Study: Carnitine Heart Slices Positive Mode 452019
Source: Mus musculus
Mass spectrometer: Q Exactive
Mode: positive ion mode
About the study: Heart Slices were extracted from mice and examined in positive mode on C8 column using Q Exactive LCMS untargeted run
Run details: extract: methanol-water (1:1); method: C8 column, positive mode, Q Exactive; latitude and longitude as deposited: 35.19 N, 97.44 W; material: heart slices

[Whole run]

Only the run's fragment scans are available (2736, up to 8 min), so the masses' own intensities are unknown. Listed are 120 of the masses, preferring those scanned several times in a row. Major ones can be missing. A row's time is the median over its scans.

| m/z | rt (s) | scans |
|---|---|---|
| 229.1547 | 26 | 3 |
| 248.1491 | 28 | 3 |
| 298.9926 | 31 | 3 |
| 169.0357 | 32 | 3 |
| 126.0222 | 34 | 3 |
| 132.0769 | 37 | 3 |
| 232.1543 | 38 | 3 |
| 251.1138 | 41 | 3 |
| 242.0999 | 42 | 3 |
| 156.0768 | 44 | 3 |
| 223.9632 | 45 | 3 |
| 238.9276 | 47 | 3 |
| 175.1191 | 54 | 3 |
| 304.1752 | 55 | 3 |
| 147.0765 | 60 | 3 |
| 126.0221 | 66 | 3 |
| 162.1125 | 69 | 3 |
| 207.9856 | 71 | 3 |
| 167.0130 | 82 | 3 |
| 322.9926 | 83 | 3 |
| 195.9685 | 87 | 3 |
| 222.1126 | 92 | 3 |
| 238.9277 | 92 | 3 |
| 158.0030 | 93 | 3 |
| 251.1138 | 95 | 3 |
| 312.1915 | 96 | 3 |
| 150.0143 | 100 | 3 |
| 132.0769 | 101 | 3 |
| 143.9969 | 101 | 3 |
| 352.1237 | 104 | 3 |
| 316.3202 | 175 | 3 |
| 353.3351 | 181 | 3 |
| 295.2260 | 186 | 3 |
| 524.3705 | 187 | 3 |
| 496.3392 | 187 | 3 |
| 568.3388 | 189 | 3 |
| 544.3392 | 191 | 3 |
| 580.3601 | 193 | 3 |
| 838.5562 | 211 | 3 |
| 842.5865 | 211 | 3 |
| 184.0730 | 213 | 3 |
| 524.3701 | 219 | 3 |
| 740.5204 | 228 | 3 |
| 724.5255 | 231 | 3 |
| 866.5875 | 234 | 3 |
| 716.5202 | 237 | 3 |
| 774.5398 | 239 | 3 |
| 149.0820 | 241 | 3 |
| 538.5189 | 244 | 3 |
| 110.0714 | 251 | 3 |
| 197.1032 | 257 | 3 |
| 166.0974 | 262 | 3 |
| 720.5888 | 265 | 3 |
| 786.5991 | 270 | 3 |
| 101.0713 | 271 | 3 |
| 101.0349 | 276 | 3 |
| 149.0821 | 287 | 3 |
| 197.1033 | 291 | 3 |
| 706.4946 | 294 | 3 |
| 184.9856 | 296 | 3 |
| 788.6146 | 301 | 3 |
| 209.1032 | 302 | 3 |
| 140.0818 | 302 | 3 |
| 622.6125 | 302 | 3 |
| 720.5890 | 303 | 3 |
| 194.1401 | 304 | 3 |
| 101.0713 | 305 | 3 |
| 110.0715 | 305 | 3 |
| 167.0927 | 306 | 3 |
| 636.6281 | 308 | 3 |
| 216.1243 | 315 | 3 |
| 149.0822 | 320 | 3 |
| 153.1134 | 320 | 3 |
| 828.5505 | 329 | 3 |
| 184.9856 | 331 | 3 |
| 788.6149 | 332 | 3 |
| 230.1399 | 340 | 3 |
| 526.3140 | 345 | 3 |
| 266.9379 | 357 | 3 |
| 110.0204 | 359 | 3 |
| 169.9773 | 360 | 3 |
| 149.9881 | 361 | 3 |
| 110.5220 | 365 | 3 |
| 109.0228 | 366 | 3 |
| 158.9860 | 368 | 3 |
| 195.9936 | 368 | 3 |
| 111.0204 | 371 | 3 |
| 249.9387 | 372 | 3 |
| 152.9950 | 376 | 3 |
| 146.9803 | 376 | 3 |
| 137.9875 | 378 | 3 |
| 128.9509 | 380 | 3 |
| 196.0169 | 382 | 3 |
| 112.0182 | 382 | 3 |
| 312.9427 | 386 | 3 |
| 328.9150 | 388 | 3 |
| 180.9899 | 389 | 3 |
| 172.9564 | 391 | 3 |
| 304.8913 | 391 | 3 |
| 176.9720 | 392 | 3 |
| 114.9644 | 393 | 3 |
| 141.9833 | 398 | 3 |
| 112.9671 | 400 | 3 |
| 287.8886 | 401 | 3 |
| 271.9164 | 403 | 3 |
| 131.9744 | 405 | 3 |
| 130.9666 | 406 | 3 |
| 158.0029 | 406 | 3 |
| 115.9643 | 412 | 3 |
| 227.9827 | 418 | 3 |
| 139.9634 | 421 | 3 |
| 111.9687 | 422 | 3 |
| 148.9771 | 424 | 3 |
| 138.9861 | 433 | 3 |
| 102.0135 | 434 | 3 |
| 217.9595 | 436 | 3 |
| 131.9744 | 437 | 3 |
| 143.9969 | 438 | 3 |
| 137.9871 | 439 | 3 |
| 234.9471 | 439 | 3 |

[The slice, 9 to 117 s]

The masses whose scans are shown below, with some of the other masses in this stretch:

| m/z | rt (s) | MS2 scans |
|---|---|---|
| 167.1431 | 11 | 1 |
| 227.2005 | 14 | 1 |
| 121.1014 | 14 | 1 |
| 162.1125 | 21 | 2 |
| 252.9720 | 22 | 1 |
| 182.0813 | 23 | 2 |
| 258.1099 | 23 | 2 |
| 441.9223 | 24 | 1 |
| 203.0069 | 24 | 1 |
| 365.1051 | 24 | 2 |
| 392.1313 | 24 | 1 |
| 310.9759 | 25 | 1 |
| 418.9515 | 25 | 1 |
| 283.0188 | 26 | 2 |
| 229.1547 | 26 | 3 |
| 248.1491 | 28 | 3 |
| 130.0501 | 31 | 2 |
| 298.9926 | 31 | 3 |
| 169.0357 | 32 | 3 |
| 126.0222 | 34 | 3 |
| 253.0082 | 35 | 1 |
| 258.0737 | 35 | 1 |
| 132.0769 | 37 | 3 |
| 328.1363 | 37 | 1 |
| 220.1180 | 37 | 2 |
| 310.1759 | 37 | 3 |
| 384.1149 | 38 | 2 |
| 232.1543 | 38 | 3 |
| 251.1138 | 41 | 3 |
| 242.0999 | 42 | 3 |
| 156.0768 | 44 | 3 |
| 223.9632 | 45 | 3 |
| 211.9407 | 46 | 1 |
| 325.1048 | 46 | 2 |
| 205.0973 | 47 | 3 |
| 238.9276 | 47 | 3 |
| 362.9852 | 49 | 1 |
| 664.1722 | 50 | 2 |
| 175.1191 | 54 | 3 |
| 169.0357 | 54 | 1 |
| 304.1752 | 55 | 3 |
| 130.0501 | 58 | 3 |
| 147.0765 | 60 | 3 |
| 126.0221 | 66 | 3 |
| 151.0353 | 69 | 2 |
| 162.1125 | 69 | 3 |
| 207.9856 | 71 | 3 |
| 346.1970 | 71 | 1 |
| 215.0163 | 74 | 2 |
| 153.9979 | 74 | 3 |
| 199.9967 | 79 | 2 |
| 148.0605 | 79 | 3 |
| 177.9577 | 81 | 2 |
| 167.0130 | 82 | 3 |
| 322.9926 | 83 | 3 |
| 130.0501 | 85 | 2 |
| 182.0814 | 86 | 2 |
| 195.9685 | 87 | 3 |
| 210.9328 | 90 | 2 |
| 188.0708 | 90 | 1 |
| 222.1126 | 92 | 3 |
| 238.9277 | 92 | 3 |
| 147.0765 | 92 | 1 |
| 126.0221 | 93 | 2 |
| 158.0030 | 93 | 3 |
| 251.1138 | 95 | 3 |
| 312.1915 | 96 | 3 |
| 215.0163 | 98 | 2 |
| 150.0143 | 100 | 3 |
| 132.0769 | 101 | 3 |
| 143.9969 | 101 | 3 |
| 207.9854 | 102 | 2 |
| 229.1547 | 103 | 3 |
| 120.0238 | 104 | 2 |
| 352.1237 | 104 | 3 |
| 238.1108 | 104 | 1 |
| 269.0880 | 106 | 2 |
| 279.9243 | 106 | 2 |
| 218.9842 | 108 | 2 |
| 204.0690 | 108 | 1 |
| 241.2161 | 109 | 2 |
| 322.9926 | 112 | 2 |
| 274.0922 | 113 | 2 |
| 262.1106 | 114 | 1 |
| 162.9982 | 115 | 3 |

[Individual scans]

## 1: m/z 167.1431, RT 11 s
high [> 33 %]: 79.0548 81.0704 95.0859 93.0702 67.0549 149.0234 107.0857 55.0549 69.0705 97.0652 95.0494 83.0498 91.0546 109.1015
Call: By mass alone: 109.1015 C8H13+, 107.0857 C8H11+, 97.0652 C6H9O+, 95.0859 C7H11+, 95.0494 C6H7O+, 93.0702 C7H9+, 83.0498 C5H7O+, 81.0704 C6H9+, 79.0548 C6H7+, 69.0705 C5H9+, 67.0549 C5H7+, 55.0549 C4H7+.

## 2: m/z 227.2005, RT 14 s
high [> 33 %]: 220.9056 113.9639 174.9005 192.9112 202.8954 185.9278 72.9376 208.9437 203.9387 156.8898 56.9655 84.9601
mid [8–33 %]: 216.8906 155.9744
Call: The ion is C14H27O2+. This scan alone may not settle the call. Much of the strong signal is not assigned to this ion.

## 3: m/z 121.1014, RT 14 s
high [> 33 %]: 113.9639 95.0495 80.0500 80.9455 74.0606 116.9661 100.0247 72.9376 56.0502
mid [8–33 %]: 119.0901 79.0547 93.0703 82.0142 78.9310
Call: The ion is C9H13+. This scan alone may not settle the call. Much of the strong signal is not assigned to this ion.

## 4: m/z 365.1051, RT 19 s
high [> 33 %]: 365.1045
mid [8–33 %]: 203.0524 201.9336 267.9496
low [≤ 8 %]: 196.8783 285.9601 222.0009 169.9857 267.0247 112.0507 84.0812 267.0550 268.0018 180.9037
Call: Neutral losses: C6H10O5 to 203.0524. By mass alone: 112.0507 C4H6N3O+, 84.0812 C5H10N+.

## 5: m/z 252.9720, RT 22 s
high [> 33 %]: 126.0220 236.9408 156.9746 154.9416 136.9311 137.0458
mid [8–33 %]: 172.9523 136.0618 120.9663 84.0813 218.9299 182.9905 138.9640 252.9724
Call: Unknown.

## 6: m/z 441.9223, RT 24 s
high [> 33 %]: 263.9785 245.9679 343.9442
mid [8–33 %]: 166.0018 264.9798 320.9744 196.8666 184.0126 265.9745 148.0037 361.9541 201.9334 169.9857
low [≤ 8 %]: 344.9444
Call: Reads as inorganic or metal-containing ion. (p = 0.80)

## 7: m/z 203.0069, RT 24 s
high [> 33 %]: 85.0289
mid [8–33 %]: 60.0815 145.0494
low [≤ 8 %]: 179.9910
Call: No annotation.

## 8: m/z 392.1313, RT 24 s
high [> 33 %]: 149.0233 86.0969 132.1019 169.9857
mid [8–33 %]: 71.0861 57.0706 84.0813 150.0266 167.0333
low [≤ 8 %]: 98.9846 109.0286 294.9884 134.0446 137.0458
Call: By mass alone: 109.0286 C6H5O2+, 86.0969 C5H12N+, 84.0813 C5H10N+, 71.0861 C5H11+, 57.0706 C4H9+.

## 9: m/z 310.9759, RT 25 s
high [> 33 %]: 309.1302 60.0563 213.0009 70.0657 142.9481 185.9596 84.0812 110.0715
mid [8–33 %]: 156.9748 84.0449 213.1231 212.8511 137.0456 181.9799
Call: Neutral losses: H3PO4 to 213.0009. By mass alone: 110.0715 C5H8N3+, 84.0812 C5H10N+, 84.0449 C4H6NO+, 70.0657 C4H8N+.

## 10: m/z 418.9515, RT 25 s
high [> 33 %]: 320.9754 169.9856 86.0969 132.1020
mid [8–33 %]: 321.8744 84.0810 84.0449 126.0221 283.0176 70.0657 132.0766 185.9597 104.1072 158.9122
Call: Neutral losses: H3PO4 to 320.9754. By mass alone: 104.1072 C5H14NO+, 86.0969 C5H12N+, 84.0810 C5H10N+, 84.0449 C4H6NO+, 70.0657 C4H8N+.

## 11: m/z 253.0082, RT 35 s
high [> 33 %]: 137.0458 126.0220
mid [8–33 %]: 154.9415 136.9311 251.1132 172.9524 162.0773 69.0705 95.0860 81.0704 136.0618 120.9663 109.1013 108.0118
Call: No confident match or formula.

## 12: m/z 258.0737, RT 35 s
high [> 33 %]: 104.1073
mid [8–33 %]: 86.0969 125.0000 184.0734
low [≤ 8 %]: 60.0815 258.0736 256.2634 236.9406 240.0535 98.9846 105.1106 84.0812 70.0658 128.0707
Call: [M+K]+ of C9H17NO5; best candidate, uncertain: pantothenic acid, CC(C)(CO)C(O)C(=O)NCCC(=O)O. This ion alone may not settle the call. (p = 0.58).
Assigned peaks:
  258.0736 C9H17KNO5+ (precursor)
  125.0000 C4H6KO2+
  104.1073 C5H14NO+
  98.9846 C2H4KO2+
  86.0969 C5H12N+
  84.0812 C5H10N+
  60.0815 C3H10N+

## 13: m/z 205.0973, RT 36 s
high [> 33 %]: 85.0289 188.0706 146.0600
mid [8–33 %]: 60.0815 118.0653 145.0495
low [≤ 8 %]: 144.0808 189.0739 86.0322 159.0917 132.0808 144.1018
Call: [M+H]+ of C11H12N2O2, probably Tryptophan, NC(Cc1c[nH]c2ccccc12)C(=O)O. (p = 0.82).
Assigned peaks:
  188.0706 C11H10NO2+ (NH3 lost)
  146.0600 C9H8NO+ (C2H5NO lost)
  144.0808 C10H10N+ (CH3NO2 lost)
  118.0653 C8H8N+ (*c1c[nH]c2ccccc12)
  85.0289 C4H5O2+
Possible structures for C11H12N2O2 [M+H]+ (probability):
  Tryptophan, NC(Cc1c[nH]c2ccccc12)C(=O)O (0.82)
  other (0.18)

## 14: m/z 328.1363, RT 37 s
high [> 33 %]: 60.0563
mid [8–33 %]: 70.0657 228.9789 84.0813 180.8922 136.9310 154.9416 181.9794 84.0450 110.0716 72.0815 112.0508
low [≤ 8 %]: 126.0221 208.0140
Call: Best ion formula, uncertain: C13H23NNaO7+. This ion alone may not settle the call. (p = 0.57).
Assigned peaks:
  84.0813 C5H10N+
  84.0450 C4H6NO+
  72.0815 C4H10N+
  70.0657 C4H8N+

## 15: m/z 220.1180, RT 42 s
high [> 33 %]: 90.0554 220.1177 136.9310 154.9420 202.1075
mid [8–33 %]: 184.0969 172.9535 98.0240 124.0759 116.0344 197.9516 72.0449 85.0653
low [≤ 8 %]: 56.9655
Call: Appears at about the same time as scan 12, and the two masses fit one molecule, C9H17NO5, as [M+K]+ there and [M+H]+ here. [M+H]+ of C9H17NO5, probably pantothenic acid, CC(C)(CO)C(O)C(=O)NCCC(=O)O. (p = 0.86).
Assigned peaks:
  220.1177 C9H18NO5+ (precursor)
  202.1075 C9H16NO4+ (H2O lost)
  184.0969 C9H14NO3+ (2 H2O lost)
  124.0759 C7H10NO+
  116.0344 C4H6NO3+ (*C(=O)NCCC(=O)O)
  98.0240 C4H4NO2+
  90.0554 C3H8NO2+
  85.0653 C5H9O+
  72.0449 C3H6NO+
Possible structures for C9H17NO5 [M+H]+ (probability):
  pantothenic acid, CC(C)(CO)C(O)C(=O)NCCC(=O)O (0.86)
  other (0.14)

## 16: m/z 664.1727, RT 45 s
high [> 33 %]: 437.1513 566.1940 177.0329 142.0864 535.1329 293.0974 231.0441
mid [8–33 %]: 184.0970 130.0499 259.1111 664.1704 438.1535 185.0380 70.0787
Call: Neutral losses: C5H7NO3 to 535.1329. By mass alone: 130.0499 C5H8NO3+.

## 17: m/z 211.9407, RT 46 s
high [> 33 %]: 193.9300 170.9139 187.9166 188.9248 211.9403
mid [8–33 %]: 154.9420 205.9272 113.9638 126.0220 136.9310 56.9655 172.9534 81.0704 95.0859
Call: Neutral losses: H2O to 193.9300, H3PO4 to 113.9638.

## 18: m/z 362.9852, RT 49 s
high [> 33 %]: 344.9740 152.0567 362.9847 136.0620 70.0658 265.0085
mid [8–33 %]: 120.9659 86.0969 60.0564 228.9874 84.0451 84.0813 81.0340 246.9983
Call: Neutral losses: H3PO4 to 265.0085. By mass alone: 86.0969 C5H12N+, 84.0813 C5H10N+, 84.0451 C4H6NO+, 81.0340 C5H5O+, 70.0658 C4H8N+.

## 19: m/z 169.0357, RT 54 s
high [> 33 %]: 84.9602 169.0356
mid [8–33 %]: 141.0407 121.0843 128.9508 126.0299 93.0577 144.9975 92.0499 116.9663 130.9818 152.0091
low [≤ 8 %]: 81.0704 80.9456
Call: The ion is C5H5N4O3+. Much of the strong signal is not assigned to this ion.

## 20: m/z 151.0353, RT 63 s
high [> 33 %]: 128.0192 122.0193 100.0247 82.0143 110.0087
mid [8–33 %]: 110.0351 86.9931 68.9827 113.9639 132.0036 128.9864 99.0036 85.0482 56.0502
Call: Unassigned.

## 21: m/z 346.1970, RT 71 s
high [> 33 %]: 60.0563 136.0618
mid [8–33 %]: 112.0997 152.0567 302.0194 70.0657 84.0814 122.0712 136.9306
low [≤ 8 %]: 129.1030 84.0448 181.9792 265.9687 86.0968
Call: Best ion formula, uncertain: C15H28N3O6+. This spectrum alone may not be enough to confirm it. (p = 0.69).
Assigned peaks:
  152.0567 C4H10NO5+
  136.0618 C4H10NO4+
  129.1030 C6H13N2O+
  122.0712 C6H8N3+
  86.0968 C5H12N+
  84.0814 C5H10N+
  84.0448 C4H6NO+
  70.0657 C4H8N+

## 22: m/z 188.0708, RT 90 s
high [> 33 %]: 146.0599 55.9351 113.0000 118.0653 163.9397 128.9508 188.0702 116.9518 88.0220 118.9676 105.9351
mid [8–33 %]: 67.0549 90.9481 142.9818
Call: Best ion formula, uncertain: C11H10NO2+. Much of the strong signal is not assigned to this ion.

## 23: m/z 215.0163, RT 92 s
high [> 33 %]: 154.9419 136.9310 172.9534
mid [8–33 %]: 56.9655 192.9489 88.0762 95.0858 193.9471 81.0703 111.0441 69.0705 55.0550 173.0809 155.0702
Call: Unassigned.

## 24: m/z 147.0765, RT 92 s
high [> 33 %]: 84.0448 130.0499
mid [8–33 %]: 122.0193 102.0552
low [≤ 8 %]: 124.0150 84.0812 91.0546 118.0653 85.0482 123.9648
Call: [M+H]+ of C5H10N2O3, probably Glutamine, NC(=O)CCC(N)C(=O)O. (p = 0.90).
Assigned peaks:
  130.0499 C5H8NO3+ (NH3 lost)
  102.0552 C4H8NO2+ (CH3NO lost)
  84.0448 C4H6NO+ (CH5NO2 lost)
Possible structures for C5H10N2O3 [M+H]+ (probability):
  Glutamine, NC(=O)CCC(N)C(=O)O (0.90)
  other (0.10)

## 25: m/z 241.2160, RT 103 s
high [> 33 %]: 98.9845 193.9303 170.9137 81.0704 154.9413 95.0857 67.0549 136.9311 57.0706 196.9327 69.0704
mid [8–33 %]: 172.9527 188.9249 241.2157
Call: By mass alone: 95.0857 C7H11+, 81.0704 C6H9+, 69.0704 C5H9+, 67.0549 C5H7+, 57.0706 C4H9+.

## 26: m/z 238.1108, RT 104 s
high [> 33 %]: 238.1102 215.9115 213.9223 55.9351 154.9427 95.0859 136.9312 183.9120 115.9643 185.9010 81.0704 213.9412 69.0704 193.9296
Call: By mass alone: 95.0859 C7H11+, 81.0704 C6H9+, 69.0704 C5H9+.

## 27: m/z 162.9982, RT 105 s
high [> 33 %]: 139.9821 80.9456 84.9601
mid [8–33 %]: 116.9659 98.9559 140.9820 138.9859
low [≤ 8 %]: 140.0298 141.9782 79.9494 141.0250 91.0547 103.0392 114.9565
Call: Reads as inorganic or metal-containing ion. (p = 0.80)

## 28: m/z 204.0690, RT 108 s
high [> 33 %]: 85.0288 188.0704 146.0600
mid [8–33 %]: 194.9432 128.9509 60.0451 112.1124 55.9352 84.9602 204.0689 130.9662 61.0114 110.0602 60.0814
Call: By mass alone: 112.1124 C7H14N+, 110.0602 C6H8NO+, 85.0288 C4H5O2+, 60.0814 C3H10N+, 60.0451 C2H6NO+.

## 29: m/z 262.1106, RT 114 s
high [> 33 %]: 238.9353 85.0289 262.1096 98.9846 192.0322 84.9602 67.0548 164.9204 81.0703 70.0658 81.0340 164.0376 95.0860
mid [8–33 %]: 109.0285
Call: By mass alone: 95.0860 C7H11+, 85.0289 C4H5O2+, 81.0703 C6H9+, 81.0340 C5H5O+, 70.0658 C4H8N+, 67.0548 C5H7+.

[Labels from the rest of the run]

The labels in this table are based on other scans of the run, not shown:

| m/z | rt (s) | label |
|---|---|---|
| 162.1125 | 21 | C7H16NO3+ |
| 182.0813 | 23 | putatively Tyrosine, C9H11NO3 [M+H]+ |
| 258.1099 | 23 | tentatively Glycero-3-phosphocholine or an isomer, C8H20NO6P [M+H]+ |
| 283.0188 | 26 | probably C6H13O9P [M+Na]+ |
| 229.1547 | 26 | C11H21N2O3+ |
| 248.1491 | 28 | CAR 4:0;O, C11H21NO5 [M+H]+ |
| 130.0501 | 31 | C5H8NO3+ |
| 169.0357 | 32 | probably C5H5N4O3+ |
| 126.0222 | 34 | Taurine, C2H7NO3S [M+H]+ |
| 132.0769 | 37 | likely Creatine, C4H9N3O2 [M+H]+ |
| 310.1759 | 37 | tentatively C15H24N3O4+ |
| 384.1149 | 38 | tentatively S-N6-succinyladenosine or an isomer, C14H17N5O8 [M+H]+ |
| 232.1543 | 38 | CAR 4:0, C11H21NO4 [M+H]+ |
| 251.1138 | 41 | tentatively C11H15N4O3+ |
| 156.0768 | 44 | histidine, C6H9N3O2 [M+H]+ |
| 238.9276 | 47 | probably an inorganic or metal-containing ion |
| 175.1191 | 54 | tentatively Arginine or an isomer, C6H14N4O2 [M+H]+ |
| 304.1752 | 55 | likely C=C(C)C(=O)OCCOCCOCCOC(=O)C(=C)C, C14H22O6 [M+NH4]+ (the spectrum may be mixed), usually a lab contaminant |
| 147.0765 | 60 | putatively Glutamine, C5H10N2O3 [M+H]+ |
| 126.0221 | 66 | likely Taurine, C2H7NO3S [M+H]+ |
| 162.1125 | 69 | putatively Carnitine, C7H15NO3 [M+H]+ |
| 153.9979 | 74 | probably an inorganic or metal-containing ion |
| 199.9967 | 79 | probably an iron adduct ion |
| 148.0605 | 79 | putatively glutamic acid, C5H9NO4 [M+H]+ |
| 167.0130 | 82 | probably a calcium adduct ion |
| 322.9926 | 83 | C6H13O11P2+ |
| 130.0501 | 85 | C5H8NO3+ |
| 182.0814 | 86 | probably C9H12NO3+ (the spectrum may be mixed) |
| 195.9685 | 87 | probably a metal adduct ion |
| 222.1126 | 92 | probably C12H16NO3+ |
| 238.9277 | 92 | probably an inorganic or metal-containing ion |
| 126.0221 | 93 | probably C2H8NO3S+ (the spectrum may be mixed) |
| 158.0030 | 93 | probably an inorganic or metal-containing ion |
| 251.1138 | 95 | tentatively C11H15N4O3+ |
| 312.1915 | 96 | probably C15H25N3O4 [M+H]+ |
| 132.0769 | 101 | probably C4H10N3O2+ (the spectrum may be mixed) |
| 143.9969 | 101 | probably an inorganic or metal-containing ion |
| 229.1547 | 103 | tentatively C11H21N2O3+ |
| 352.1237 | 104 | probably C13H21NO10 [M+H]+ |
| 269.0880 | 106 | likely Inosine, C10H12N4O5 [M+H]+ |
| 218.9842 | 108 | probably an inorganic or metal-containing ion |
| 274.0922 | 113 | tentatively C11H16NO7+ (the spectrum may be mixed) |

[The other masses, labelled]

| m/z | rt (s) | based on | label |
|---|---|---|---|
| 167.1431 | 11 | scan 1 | unassigned |
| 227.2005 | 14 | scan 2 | probably C14H27O2+ (the spectrum may be mixed) |
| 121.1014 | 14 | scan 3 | probably C9H13+ (the spectrum may be mixed) |
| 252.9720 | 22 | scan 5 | unassigned |
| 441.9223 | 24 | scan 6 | probably an inorganic or metal-containing ion |
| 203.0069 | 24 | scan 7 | unassigned |
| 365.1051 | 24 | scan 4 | unassigned |
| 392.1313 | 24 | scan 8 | unassigned |
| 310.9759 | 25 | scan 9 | unassigned |
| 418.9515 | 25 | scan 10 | unassigned |
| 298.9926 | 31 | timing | probably [M+K]+ of the molecule that gives 283.0188 (C6H13O9P) |
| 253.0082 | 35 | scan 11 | unassigned |
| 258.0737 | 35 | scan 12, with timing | probably [M+K]+ of the molecule that gives 220.1180 (likely pantothenic acid) |
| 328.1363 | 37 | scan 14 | tentatively C13H23NNaO7+ |
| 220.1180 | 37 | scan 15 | likely pantothenic acid, C9H17NO5 [M+H]+ |
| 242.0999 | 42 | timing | probably [M+Na]+ of the molecule that gives 220.1180 (likely pantothenic acid) |
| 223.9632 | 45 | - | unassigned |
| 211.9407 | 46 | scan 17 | unassigned |
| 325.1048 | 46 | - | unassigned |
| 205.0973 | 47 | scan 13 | likely Tryptophan, C11H12N2O2 [M+H]+ |
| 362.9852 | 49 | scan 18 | unassigned |
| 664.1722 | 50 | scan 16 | unassigned |
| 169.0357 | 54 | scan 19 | probably C5H5N4O3+ (the spectrum may be mixed) |
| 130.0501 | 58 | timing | probably [M+H-NH3]+ of the molecule that gives 147.0765 (putatively Glutamine) |
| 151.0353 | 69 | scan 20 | unassigned |
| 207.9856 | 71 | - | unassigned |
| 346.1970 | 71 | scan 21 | tentatively C15H28N3O6+ |
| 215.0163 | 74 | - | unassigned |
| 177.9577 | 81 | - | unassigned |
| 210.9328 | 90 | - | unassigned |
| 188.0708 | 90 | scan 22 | tentatively C11H10NO2+ (the spectrum may be mixed) |
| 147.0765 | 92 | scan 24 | likely Glutamine, C5H10N2O3 [M+H]+ |
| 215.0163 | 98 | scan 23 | unassigned |
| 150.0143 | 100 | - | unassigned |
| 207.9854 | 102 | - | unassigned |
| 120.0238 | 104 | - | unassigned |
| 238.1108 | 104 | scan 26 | unassigned |
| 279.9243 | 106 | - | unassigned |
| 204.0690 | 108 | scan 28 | unassigned |
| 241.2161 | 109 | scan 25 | unassigned |
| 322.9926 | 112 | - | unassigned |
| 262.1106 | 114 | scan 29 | unassigned |
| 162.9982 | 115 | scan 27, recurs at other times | probably an inorganic or metal-containing ion (perhaps background, or a peak's tail) |

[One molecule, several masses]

- At 26 s, 2 masses probably come from one molecule, C6H13O9P: 283.0188 [M+Na]+ and 298.9926 [M+K]+.
- At 37 s, 3 masses probably come from one molecule, likely pantothenic acid (C9H17NO5): 220.1180 [M+H]+, 242.0999 [M+Na]+ and 258.0737 [M+K]+.
- At 60 s, 2 masses probably come from one molecule, putatively Glutamine (C5H10N2O3): 147.0765 [M+H]+ and 130.0501 [M+H-NH3]+.